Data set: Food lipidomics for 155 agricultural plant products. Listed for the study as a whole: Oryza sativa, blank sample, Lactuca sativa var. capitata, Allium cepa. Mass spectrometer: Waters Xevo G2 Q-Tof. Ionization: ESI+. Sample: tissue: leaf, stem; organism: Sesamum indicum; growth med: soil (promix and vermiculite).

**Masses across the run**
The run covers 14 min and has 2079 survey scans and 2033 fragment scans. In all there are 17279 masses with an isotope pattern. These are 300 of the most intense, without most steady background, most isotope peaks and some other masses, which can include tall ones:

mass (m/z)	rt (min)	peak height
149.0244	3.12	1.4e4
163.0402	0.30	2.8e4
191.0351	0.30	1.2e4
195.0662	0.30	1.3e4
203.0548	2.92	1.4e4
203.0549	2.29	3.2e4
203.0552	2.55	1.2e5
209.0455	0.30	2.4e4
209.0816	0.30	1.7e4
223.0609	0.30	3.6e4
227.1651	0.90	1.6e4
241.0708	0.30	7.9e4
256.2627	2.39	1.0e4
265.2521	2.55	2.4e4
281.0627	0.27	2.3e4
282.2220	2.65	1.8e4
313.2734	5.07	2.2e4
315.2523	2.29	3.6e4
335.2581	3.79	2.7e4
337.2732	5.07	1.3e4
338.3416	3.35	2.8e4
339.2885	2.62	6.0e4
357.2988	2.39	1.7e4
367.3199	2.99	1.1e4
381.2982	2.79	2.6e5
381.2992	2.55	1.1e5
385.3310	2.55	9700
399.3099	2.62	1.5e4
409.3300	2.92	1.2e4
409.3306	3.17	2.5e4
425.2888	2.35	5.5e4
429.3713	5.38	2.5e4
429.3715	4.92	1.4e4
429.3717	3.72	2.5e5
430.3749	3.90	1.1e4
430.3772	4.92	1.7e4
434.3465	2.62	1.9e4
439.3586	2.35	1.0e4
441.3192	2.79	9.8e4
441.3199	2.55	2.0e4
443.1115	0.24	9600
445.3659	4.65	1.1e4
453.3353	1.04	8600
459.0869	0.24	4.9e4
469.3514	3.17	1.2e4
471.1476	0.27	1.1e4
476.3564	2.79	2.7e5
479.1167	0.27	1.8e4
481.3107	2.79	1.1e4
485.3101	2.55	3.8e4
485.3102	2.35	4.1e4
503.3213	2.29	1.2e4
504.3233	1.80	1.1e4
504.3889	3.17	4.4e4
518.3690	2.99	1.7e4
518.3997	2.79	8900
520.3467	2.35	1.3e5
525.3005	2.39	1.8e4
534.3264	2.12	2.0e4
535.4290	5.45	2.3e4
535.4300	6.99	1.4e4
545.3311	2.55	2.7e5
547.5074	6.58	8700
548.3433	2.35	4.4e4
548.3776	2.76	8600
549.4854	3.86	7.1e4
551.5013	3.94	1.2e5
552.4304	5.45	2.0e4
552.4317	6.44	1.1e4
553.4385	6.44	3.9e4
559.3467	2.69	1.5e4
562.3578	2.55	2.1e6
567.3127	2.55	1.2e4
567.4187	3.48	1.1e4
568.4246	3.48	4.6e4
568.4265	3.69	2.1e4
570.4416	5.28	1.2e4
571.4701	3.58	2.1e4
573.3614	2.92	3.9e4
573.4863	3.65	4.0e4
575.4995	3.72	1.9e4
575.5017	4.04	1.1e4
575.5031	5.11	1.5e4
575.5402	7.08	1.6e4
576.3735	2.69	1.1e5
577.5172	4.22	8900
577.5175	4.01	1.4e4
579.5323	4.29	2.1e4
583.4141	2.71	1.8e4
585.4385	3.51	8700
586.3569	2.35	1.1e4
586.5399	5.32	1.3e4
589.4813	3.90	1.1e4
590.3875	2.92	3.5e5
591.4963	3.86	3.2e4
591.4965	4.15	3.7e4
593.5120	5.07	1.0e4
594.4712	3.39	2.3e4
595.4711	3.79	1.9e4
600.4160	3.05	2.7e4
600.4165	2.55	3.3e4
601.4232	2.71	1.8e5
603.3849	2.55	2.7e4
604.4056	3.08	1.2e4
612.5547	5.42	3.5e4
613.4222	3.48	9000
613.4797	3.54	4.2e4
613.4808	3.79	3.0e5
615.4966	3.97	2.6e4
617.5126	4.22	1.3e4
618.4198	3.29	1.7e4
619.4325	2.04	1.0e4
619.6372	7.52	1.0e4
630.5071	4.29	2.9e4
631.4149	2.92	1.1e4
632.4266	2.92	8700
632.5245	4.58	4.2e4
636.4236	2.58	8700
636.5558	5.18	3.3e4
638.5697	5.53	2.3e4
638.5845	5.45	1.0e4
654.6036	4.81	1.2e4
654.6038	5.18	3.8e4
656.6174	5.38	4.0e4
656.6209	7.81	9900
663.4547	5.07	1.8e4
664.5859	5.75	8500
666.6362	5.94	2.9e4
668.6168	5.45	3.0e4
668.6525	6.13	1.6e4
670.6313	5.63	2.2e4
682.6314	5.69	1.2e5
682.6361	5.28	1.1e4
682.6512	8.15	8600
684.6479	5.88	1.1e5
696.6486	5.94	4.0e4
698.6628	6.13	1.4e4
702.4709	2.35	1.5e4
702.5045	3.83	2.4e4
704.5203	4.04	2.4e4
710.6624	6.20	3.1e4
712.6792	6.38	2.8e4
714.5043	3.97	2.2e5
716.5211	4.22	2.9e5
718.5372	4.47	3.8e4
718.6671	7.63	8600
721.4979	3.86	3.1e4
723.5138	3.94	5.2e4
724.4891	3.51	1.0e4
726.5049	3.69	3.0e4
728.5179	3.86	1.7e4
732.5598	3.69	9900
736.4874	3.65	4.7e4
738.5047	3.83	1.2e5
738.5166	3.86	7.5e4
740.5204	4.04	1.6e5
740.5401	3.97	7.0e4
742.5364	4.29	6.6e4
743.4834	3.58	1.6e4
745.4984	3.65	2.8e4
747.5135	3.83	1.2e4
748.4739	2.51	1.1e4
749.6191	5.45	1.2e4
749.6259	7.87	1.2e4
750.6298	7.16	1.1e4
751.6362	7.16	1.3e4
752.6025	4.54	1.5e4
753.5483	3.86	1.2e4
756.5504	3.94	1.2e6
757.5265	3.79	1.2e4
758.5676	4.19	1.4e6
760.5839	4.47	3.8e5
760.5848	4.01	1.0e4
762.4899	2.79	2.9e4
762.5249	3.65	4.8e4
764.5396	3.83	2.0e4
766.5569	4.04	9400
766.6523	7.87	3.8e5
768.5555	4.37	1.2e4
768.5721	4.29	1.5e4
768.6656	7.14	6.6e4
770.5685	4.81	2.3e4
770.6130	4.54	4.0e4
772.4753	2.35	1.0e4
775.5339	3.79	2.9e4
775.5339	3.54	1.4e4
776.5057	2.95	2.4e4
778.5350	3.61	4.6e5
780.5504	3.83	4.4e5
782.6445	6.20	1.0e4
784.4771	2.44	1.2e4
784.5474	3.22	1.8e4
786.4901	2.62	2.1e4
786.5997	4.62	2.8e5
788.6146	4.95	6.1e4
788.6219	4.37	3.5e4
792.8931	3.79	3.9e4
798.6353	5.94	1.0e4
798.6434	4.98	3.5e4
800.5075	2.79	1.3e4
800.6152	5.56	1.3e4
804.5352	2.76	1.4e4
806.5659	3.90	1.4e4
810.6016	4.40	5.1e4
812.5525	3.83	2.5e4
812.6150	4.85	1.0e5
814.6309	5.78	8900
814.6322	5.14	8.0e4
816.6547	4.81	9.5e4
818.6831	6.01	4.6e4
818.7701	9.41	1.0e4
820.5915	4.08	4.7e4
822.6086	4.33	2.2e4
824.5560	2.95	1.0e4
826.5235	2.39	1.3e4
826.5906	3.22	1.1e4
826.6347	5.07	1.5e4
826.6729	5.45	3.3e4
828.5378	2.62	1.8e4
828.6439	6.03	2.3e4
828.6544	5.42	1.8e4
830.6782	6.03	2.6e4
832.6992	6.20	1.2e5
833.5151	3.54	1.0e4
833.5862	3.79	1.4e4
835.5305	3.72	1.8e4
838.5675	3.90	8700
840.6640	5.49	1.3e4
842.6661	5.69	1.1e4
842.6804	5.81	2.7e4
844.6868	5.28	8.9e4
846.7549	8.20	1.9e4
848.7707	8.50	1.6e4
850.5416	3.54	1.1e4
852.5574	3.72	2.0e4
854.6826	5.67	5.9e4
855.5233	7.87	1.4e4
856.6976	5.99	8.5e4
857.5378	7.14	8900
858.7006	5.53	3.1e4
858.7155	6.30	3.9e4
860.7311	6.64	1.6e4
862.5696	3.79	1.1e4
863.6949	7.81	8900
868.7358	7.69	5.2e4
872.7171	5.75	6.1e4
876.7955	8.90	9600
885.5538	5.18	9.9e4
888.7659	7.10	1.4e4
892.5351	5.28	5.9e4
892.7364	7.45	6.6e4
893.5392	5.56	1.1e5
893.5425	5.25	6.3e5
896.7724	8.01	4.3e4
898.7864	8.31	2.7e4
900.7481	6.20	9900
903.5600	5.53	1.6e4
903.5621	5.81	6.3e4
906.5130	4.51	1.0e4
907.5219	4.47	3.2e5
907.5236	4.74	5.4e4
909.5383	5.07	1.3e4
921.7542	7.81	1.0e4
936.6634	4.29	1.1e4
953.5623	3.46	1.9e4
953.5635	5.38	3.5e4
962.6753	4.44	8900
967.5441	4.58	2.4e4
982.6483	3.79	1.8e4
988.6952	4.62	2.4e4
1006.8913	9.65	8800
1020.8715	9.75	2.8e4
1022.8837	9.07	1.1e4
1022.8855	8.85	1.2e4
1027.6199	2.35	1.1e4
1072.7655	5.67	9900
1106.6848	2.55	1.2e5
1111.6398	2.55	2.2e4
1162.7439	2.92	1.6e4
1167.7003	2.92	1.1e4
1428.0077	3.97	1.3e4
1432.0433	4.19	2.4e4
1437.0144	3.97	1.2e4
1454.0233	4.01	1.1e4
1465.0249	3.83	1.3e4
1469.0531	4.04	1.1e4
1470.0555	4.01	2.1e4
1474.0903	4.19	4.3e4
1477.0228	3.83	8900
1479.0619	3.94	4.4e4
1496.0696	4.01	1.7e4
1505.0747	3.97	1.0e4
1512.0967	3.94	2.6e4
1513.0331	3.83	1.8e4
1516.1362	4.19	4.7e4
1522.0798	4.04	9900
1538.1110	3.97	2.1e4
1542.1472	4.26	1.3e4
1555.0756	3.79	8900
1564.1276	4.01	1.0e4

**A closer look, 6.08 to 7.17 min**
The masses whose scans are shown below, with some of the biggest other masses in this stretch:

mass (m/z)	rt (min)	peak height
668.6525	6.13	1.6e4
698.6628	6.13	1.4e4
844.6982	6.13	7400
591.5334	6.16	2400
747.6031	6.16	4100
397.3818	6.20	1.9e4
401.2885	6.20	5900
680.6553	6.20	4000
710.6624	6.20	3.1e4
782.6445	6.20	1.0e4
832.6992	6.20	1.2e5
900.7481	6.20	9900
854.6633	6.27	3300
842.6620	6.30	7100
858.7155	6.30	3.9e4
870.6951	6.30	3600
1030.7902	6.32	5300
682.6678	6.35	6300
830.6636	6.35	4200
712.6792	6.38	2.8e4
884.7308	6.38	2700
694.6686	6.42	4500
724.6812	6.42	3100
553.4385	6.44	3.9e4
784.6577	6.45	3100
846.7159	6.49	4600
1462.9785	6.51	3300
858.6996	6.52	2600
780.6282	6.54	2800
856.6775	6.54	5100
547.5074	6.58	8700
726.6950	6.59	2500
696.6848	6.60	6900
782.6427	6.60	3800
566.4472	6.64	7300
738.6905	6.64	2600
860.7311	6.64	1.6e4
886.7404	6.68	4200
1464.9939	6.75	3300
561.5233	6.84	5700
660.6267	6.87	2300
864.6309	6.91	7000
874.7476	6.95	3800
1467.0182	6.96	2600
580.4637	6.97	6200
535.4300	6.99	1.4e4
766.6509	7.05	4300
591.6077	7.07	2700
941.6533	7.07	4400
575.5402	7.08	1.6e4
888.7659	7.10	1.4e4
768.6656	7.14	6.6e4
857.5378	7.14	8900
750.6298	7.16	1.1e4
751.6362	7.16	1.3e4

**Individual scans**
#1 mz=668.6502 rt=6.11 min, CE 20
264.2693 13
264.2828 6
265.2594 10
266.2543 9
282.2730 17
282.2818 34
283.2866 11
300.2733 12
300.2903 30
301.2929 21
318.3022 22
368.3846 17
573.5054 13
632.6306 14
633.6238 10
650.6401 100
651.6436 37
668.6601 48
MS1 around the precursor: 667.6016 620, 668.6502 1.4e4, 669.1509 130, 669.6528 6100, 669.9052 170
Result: Composition C42H86NO4+; not identified further. This scan alone may not settle the call.

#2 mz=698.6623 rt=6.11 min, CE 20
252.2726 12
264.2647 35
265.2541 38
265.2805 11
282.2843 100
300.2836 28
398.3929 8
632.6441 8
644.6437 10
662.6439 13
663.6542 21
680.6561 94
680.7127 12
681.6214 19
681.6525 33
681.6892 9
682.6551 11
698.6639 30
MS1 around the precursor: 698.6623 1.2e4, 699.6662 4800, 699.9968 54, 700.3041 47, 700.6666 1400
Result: Composition C43H88NO5+; not identified further. This scan alone may not settle the call.

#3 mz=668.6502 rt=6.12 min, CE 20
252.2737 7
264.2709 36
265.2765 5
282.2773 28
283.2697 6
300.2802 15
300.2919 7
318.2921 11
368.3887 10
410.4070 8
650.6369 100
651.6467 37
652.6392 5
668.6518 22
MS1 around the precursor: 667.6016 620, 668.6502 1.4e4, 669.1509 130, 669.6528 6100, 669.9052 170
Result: Composition C42H86NO4+; not identified further. This scan alone may not settle the call.

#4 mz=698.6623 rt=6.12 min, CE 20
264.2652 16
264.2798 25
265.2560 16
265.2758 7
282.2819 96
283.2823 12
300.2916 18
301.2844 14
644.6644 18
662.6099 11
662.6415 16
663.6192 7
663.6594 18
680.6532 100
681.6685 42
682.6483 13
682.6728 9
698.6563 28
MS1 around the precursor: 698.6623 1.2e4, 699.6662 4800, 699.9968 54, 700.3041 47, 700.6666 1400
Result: Ion formula probably C43H88NO5+. This scan alone may not settle the call.

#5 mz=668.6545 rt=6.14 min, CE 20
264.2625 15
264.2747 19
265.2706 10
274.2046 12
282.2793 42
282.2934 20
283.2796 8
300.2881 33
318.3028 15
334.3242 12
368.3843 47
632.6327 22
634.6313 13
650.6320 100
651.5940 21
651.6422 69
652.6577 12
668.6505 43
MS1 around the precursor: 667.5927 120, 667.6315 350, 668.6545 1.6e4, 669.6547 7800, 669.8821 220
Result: Composition C42H86NO4+; not identified further. This scan alone may not settle the call.

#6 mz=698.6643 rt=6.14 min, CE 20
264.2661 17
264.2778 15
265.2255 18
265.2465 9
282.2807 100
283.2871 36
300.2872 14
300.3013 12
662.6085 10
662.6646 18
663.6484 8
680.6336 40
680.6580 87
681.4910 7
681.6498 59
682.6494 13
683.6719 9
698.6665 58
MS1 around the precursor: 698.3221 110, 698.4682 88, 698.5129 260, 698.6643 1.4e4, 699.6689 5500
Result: Composition C43H88NO5+; not identified further. This scan alone may not settle the call.

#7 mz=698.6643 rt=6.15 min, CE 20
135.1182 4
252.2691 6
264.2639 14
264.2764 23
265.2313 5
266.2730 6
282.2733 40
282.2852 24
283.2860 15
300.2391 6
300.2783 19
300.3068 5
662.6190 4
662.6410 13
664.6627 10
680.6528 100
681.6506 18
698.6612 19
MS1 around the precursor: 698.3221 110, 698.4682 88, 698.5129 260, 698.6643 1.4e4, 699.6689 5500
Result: Likely formula C43H87NO5 ([M+H]+, ion C43H88NO5+).

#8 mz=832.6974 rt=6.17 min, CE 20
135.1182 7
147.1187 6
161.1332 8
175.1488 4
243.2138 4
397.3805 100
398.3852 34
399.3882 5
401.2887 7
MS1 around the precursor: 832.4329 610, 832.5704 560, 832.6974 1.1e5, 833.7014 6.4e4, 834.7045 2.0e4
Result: Composition C51H94NO7+; not identified further. This scan alone may not settle the call.

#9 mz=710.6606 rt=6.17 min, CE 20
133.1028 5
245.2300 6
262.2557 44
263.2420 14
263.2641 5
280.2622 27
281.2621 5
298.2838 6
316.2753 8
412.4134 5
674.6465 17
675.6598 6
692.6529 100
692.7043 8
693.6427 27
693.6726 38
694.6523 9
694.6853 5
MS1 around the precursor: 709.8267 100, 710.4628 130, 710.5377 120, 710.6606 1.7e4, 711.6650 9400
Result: Tentatively the lipid Cer 44:1;O4 (C44H87NO5, [M+H]+). This scan alone may not settle the call.

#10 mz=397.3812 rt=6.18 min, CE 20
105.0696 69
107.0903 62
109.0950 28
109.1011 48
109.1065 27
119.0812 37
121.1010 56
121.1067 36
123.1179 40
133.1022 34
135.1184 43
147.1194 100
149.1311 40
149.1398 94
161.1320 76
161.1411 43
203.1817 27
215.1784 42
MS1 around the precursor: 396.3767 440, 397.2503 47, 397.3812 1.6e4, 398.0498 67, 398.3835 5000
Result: Ion formula probably C29H49+. Much of the strong signal is not assigned to this ion.

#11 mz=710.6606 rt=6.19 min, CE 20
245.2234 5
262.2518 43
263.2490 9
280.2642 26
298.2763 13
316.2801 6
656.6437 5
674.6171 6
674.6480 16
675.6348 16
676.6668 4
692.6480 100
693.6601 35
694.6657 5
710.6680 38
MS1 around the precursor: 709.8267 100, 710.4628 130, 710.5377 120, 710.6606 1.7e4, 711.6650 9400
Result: Ion formula probably C44H88NO5+. This scan alone may not settle the call.

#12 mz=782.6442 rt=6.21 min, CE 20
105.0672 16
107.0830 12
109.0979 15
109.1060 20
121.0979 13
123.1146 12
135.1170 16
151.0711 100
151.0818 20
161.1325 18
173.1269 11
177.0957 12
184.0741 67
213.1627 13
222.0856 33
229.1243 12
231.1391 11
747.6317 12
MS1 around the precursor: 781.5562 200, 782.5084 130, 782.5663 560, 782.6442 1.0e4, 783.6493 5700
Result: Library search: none. No formula scored well. Low-mass fragments fit 161.1325 C12H17+, 135.1170 C10H15+.

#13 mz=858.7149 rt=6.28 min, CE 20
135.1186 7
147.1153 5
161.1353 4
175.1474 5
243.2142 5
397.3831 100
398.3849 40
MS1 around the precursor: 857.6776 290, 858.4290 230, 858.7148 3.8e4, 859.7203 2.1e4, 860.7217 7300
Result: [M+NH4]+ of C53H92O7; a weak lead is Sitoindoside II, CCCCCCCCC=CCCCCCCCC(=O)OCC1OC(OC2CCC3(C)C(=CCC4C3CCC3(C)C(C(C)CCC(CC)C(C)C)CCC43)C2)C(O)C(O)C1O or something close to it. This scan alone may not settle the call.
Structure candidates for C53H92O7 [M+NH4]+, most likely first: Sitoindoside II, CCCCCCCCC=CCCCCCCCC(=O)OCC1OC(OC2CCC3(C)C(=CCC4C3CCC3(C)C(C(C)CCC(CC)C(C)C)CCC43)C2)C(O)C(O)C1O, p=40% | CCCCCCCCCC=CCCCCCCCC(=O)OCC1OC(OC2CCC3(C)C(=CCC4C3CCC3(C)C(C(C)CCC(C)C(C)C)CCC43)C2)C(O)C(O)C1O, p=6% | CCCCCCCCCCCCCCCCCCC(=O)OCC1OC(OC2CCC3(C)C(=CCC4C3CCC3(C)C(C(C)C=CC(C)C(C)C)CCC43)C2)C(O)C(O)C1O, p=3% | something else, p=51%

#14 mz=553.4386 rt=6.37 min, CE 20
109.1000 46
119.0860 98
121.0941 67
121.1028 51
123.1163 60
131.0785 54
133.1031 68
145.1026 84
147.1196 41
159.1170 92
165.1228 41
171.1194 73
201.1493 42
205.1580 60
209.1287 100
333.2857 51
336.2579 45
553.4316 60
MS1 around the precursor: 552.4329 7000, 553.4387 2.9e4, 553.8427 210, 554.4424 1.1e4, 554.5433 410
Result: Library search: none. No formula scored well. Low-mass fragments fit 165.1228 C6H17N2O3+, 159.1170 C12H15+, 123.1163 C9H15+, 119.0860 C9H11+.

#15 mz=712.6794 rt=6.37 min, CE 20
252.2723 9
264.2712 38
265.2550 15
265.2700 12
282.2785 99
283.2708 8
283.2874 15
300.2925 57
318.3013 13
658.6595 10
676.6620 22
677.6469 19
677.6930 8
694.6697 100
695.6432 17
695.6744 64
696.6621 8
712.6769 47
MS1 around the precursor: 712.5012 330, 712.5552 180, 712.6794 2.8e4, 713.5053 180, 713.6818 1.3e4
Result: Tentatively the lipid Cer 44:0;O4 (C44H89NO5, [M+H]+). This scan alone may not settle the call.

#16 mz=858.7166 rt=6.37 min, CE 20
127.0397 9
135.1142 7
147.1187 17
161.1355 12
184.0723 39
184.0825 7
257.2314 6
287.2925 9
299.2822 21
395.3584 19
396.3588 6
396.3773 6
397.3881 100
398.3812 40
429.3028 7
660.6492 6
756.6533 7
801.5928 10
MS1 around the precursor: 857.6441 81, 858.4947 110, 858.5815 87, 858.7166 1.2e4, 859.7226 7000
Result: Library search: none. No formula scored well. Low-mass fragments fit 127.0397 C6H7O3+.

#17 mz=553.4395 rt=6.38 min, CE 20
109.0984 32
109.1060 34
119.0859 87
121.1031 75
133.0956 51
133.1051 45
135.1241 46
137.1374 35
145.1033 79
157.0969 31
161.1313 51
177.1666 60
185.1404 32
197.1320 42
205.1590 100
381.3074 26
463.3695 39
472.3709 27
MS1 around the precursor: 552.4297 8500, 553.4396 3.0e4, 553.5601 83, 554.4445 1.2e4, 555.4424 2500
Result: Ion formula probably C40H57O+. Much of the strong signal is not assigned to this ion.

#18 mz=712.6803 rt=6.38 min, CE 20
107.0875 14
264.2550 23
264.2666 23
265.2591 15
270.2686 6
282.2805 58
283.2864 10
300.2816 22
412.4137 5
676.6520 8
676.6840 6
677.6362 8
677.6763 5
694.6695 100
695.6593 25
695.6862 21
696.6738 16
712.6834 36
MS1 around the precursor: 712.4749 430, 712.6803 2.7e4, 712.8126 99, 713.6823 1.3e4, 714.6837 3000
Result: Likely formula C44H89NO5 ([M+H]+, ion C44H90NO5+). This scan alone may not settle the call.

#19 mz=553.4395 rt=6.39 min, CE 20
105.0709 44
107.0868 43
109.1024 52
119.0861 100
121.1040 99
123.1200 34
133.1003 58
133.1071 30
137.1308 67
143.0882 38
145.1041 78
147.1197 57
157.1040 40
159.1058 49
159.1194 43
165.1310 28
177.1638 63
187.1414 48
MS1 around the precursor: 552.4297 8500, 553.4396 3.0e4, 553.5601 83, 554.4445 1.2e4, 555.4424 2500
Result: Ion formula probably C40H57O+. This scan alone may not settle the call. Much of the strong signal is not assigned to this ion.

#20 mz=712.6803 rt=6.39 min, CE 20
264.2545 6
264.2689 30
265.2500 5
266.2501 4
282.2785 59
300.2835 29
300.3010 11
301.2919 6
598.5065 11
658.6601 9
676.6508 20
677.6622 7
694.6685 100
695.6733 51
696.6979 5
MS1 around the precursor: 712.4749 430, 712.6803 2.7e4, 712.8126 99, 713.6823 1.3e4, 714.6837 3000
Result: Likely formula C44H89NO5 ([M+H]+, ion C44H90NO5+). This scan alone may not settle the call.

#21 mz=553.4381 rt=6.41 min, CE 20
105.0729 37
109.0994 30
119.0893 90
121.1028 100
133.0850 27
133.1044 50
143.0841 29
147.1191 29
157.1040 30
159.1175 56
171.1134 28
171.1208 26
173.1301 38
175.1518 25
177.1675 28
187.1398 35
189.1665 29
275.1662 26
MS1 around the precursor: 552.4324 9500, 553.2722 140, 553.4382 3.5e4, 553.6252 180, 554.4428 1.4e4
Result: Ion formula probably C40H57O+. This scan alone may not settle the call. Much of the strong signal is not assigned to this ion.

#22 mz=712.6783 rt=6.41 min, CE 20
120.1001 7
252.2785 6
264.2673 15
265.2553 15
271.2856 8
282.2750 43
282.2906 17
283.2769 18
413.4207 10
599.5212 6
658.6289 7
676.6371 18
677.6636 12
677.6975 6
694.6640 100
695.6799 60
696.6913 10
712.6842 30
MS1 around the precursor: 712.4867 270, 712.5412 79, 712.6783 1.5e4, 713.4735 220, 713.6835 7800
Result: Ion formula probably C44H90NO5+. This scan alone may not settle the call.

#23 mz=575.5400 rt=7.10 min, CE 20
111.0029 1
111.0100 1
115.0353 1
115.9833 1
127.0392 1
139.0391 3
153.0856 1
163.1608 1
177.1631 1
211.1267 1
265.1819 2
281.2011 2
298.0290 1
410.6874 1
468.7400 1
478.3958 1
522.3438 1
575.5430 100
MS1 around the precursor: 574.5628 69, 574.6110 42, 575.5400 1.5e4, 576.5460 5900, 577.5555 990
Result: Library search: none. No formula scored well. Low-mass fragments fit 139.0391 C7H7O3+, 127.0392 C6H7O3+.

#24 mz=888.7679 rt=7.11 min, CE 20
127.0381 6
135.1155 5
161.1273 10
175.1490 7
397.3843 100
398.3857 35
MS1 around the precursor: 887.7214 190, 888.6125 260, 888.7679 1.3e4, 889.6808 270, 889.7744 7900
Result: Likely formula C55H98O7 ([M+NH4]+, ion C55H102NO7+). Class: Steroids and steroid derivatives.

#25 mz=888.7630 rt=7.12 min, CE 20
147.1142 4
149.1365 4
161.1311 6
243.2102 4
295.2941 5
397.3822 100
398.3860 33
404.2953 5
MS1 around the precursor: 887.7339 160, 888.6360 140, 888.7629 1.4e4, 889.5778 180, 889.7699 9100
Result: Likely formula C55H98O7 ([M+NH4]+, ion C55H102NO7+). Class: Steroids and steroid derivatives.

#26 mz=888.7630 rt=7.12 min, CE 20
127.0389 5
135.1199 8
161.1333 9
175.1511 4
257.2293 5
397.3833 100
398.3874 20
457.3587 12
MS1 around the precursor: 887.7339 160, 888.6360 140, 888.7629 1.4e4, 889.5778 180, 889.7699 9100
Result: Likely formula C55H98O7 ([M+NH4]+, ion C55H102NO7+). Class: Steroids and steroid derivatives. This scan alone may not settle the call.
Structure candidates for C55H98O7 [M+NH4]+, most likely first: CCCCCCCCCCCCCCCCCCCC(=O)OCC1OC(OC2CCC3(C)C(=CCC4C3CCC3(C)C(C(C)CCC(CC)C(C)C)CCC43)C2)C(O)C(O)C1O, p=27% | CCCCCCCCCCCCCCCCCCCC(=O)OC1C(CO)OC(OC2CCC3(C)C(=CCC4C3CCC3(C)C(C(C)CCC(CC)C(C)C)CCC43)C2)C(O)C1O, p=5% | something else, p=68%

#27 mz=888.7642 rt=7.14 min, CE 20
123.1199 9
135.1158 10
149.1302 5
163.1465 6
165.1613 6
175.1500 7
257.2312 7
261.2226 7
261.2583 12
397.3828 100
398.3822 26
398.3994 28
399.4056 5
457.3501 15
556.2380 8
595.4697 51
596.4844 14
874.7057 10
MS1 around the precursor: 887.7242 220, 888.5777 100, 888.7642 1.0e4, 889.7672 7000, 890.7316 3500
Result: Ion formula probably C55H102NO7+. Class: Steroids and steroid derivatives. This scan alone may not settle the call.

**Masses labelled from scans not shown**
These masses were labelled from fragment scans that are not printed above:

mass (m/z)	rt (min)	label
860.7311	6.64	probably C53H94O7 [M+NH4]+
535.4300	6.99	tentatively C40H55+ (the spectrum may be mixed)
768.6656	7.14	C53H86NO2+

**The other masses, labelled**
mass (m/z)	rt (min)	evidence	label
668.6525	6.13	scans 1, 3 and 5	probably C42H86NO4+
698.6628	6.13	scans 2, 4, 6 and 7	probably C43H87NO5 [M+H]+
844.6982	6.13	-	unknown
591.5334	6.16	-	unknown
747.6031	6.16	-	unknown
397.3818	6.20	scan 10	tentatively C29H49+ (the spectrum may be mixed)
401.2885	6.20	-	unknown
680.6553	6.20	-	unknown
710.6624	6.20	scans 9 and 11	tentatively Cer 44:1;O4, C44H87NO5 [M+H]+
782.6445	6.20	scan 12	unknown
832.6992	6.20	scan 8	probably C51H94NO7+
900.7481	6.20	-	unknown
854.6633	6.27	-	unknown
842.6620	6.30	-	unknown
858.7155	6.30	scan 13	tentatively Sitoindoside II or an isomer, C53H92O7 [M+NH4]+
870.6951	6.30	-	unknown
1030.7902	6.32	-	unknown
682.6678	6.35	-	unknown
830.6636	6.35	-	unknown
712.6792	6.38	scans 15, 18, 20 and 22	tentatively Cer 44:0;O4, C44H89NO5 [M+H]+
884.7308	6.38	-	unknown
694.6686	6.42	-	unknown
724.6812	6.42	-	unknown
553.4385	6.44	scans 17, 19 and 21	tentatively C40H57O+ (the spectrum may be mixed)
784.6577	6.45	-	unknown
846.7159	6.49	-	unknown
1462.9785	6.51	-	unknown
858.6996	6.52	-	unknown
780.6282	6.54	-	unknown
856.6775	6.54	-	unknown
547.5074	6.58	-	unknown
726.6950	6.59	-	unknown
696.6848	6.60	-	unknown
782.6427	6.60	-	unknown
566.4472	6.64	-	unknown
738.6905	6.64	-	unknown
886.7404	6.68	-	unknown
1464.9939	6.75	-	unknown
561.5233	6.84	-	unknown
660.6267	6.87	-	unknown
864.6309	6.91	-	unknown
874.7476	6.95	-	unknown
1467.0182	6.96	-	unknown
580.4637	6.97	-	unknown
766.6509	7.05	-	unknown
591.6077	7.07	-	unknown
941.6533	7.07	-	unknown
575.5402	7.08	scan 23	unknown
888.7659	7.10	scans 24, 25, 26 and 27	probably C55H98O7 [M+NH4]+
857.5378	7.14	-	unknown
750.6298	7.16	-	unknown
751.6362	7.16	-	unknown